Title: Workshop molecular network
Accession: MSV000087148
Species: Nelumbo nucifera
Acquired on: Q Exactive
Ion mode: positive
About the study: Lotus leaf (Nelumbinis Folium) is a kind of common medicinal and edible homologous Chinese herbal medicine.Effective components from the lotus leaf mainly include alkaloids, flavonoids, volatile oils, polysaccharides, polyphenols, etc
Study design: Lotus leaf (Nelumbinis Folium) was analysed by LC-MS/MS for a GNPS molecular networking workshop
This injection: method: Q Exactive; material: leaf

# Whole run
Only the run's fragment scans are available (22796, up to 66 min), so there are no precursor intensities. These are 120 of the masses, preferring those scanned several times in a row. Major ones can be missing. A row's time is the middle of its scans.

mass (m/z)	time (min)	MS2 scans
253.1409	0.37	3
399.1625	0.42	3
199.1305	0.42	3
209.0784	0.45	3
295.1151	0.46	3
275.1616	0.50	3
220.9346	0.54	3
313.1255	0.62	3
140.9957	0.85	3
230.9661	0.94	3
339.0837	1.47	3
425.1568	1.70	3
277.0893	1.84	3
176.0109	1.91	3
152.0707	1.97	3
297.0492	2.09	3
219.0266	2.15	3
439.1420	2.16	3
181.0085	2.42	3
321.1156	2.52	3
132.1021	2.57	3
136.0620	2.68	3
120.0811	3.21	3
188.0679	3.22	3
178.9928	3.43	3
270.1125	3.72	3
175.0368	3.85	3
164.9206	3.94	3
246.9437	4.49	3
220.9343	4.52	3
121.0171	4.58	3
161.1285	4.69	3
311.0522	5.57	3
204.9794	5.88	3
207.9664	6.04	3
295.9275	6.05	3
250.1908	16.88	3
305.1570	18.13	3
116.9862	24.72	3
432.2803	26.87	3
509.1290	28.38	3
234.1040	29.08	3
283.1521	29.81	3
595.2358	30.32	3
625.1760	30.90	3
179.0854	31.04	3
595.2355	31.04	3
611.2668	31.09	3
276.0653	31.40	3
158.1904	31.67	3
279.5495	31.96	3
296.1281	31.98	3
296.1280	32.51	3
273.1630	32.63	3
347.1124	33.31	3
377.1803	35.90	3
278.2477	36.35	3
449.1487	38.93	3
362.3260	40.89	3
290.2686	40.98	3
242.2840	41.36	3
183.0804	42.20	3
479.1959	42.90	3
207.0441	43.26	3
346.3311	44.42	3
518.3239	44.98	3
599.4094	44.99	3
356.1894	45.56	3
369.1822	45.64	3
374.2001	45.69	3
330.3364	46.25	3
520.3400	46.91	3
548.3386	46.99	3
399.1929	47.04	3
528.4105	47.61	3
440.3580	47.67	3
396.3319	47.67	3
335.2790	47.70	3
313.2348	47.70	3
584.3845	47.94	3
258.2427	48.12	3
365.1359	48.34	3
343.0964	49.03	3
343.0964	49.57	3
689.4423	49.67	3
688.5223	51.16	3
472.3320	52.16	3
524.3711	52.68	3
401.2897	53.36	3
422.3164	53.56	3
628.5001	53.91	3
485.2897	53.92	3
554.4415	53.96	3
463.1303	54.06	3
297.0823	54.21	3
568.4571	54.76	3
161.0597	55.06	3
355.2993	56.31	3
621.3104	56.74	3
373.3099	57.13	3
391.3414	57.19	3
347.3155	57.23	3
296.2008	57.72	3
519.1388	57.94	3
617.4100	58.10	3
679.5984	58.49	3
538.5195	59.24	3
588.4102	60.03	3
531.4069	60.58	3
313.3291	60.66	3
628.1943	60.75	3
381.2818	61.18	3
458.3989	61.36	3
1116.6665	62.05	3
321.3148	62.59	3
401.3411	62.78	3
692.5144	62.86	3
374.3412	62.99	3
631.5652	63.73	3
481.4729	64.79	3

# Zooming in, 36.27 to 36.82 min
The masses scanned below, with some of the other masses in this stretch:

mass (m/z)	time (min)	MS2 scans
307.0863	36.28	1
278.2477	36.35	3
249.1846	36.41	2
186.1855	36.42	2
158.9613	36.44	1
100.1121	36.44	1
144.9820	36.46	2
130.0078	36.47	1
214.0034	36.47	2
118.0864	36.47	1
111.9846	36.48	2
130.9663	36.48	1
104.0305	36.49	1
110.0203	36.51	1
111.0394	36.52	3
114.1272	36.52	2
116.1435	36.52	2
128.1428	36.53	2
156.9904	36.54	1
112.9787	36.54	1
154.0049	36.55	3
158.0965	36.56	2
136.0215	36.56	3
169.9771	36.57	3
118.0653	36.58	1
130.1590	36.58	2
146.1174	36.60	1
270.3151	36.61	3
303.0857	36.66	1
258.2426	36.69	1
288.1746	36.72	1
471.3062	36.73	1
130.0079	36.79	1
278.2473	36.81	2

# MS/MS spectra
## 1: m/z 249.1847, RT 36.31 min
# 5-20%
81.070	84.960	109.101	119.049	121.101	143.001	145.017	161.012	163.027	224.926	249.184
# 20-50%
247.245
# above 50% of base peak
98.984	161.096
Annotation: C16H25O2+; most likely C16H24O2 as [M+H]+. No structure assigned. Much of the strong signal is not assigned to this ion.

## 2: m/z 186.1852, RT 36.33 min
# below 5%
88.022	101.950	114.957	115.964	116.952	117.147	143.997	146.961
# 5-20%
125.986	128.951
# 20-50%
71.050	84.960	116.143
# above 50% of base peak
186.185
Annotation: Tentative composition C11H24NO+. May be an in-source fragment.

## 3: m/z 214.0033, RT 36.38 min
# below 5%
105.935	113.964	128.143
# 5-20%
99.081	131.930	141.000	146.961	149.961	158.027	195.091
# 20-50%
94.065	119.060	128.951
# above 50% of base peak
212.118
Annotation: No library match. No formula scored well.

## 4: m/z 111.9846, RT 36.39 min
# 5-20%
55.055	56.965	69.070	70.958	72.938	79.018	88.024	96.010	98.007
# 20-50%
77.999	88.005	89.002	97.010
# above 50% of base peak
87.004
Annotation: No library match. No formula scored well.

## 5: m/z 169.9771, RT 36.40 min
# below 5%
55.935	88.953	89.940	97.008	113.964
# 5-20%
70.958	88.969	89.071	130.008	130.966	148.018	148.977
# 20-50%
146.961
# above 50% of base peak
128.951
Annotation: Likely inorganic or metal-containing ion. Confidence 0.80.

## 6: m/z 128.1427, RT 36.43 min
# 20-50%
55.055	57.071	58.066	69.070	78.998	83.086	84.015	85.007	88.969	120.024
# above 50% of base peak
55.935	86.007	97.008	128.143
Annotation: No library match. No formula scored well. Mass differences fit C2H7N to 83.086, C3H9N to 69.070. Fragments with one fitting formula: 83.086 C6H11+.

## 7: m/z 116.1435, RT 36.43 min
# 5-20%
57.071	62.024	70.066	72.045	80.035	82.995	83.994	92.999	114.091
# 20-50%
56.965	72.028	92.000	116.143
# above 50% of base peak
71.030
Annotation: Tentative composition C7H18N+. This spectrum alone may not be enough to confirm it. Much of the strong signal is not assigned to this ion.

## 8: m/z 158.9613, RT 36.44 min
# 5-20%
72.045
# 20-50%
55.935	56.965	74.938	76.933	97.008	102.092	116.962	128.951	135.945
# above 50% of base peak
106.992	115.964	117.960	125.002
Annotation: Likely inorganic or metal-containing ion. Confidence 0.80.

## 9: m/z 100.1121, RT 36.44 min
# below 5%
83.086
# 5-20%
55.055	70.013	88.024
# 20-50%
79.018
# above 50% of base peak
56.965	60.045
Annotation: Tentative composition C6H14N+. This spectrum alone may not be enough to confirm it. Much of the strong signal is not assigned to this ion.

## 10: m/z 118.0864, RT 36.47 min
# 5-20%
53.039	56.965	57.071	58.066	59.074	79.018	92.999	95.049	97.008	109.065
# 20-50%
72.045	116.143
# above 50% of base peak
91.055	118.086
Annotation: Tentative composition C5H12NO2+.

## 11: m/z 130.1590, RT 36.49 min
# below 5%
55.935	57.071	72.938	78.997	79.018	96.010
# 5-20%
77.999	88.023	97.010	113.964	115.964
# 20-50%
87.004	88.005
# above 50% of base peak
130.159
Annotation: Tentative composition C8H20N+. This spectrum alone may not be enough to confirm it.

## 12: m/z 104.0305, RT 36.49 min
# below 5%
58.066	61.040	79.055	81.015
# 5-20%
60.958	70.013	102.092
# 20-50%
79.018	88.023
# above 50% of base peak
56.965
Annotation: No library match. No formula scored well.

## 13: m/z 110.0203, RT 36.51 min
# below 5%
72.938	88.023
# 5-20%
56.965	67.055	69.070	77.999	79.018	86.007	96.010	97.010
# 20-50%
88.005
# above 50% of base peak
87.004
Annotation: Likely inorganic or metal-containing ion. Confidence 0.91.

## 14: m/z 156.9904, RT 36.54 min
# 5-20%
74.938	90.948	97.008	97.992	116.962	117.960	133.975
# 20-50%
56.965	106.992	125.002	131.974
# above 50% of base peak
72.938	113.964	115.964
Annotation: Likely inorganic or metal-containing ion. Confidence 0.80.

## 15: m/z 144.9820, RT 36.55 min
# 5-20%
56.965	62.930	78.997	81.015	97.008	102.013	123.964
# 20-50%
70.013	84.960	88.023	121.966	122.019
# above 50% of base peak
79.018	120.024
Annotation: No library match. No formula scored well. Mass differences fit C2H4O2 to 84.960.

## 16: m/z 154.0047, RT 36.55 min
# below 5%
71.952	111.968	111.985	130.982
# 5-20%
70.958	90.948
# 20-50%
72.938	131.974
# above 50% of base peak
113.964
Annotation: Likely inorganic or metal-containing ion. Confidence 0.80.

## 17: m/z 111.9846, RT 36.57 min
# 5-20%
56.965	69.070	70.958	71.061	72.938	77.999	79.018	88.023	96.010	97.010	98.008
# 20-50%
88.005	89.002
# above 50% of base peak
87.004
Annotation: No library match. No formula scored well.

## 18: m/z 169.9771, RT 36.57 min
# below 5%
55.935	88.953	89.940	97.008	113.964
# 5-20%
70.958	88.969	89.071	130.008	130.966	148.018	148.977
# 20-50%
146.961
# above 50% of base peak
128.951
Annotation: Likely inorganic or metal-containing ion. Confidence 0.80.

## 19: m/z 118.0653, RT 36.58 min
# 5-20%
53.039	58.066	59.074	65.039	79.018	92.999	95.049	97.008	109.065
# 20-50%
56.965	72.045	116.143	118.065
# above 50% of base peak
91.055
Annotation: Composition C8H8N+; not identified further.

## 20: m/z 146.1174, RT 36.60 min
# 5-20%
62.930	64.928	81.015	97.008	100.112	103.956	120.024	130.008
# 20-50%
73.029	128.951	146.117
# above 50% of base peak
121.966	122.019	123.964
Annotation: Tentative composition C7H16NO2+. Much of the strong signal is not assigned to this ion.

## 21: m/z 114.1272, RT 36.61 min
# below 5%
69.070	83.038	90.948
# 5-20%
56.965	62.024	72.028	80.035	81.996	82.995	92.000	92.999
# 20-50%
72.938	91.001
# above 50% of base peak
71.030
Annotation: Tentative composition C7H16N+. This spectrum alone may not be enough to confirm it. Much of the strong signal is not assigned to this ion.

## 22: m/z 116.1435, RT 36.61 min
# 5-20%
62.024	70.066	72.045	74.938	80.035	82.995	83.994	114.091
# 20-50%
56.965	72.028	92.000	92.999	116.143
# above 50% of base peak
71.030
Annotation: Tentative composition C7H18N+. This spectrum alone may not be enough to confirm it. Much of the strong signal is not assigned to this ion.

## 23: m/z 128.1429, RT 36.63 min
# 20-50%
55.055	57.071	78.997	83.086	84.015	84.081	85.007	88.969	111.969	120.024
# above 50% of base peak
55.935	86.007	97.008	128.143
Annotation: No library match. No formula scored well. Mass differences fit C2H7N to 83.086. Fragments with one fitting formula: 84.081 C5H10N+, 83.086 C6H11+.

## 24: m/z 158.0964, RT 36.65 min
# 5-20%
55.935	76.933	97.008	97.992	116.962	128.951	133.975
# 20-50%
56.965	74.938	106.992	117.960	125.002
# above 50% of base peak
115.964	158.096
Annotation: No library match. No formula scored well.

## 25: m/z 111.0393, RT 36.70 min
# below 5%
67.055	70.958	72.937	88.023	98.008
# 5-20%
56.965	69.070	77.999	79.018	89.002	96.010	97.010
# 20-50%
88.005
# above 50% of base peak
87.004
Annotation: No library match. No formula scored well.

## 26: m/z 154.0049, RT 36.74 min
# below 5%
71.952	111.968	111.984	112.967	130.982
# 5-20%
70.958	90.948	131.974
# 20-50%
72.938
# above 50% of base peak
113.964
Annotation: Likely inorganic or metal-containing ion. Confidence 0.80.

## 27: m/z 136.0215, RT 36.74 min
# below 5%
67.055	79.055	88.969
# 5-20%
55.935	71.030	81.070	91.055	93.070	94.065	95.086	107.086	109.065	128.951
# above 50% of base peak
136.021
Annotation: Tentative composition C7H6NS+. This spectrum alone may not be enough to confirm it.

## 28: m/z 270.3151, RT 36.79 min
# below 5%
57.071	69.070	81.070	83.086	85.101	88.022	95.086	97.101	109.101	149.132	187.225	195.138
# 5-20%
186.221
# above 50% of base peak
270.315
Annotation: Composition C18H40N+; not identified further. Confidence 0.95. Likely class: Organonitrogen compounds.
Assigned peaks:
- 270.315 = C18H40N+ (precursor)
- 186.221 = C12H28N+ loss of C6H12
- 97.101 = C7H13+
- 85.101 = C6H13+
- 83.086 = C6H11+
- 69.070 = C5H9+
- 57.071 = C4H9+

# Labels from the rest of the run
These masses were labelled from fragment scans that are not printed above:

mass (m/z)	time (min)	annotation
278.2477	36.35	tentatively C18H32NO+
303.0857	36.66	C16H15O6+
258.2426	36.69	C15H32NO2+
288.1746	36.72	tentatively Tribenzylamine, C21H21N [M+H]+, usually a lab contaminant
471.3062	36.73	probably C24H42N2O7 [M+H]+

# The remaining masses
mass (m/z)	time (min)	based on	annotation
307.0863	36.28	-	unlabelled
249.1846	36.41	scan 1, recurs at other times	probably C16H24O2 [M+H]+ (the spectrum may be mixed) (perhaps background, or a peak's tail)
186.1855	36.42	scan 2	tentatively C11H24NO+
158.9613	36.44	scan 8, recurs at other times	probably an inorganic or metal-containing ion (perhaps background, or a peak's tail)
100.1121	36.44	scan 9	tentatively C6H14N+ (the spectrum may be mixed)
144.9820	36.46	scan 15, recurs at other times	unlabelled (perhaps background, or a peak's tail)
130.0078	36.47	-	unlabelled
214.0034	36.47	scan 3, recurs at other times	unlabelled (perhaps background, or a peak's tail)
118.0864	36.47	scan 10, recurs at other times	tentatively C5H12NO2+ (perhaps background, or a peak's tail)
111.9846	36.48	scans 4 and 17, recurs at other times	unlabelled (perhaps background, or a peak's tail)
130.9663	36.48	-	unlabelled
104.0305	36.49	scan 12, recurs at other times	unlabelled (perhaps background, or a peak's tail)
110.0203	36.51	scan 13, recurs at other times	probably an inorganic or metal-containing ion (perhaps background, or a peak's tail)
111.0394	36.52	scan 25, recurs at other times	unlabelled (perhaps background, or a peak's tail)
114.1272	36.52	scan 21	tentatively C7H16N+ (the spectrum may be mixed)
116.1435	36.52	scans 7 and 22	tentatively C7H18N+ (the spectrum may be mixed)
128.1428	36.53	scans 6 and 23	unlabelled
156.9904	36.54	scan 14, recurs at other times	probably an inorganic or metal-containing ion (perhaps background, or a peak's tail)
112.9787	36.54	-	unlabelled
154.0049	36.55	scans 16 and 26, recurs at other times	probably an inorganic or metal-containing ion (perhaps background, or a peak's tail)
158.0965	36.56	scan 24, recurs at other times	unlabelled (perhaps background, or a peak's tail)
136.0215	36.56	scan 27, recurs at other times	tentatively C7H6NS+ (perhaps background, or a peak's tail)
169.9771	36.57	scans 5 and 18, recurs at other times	probably an inorganic or metal-containing ion (perhaps background, or a peak's tail)
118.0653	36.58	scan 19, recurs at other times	probably C8H8N+ (perhaps background, or a peak's tail)
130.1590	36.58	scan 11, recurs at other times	tentatively C8H20N+ (perhaps background, or a peak's tail)
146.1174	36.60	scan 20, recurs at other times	tentatively C7H16NO2+ (the spectrum may be mixed) (perhaps background, or a peak's tail)
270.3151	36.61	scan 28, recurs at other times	C18H40N+ (perhaps background, or a peak's tail)
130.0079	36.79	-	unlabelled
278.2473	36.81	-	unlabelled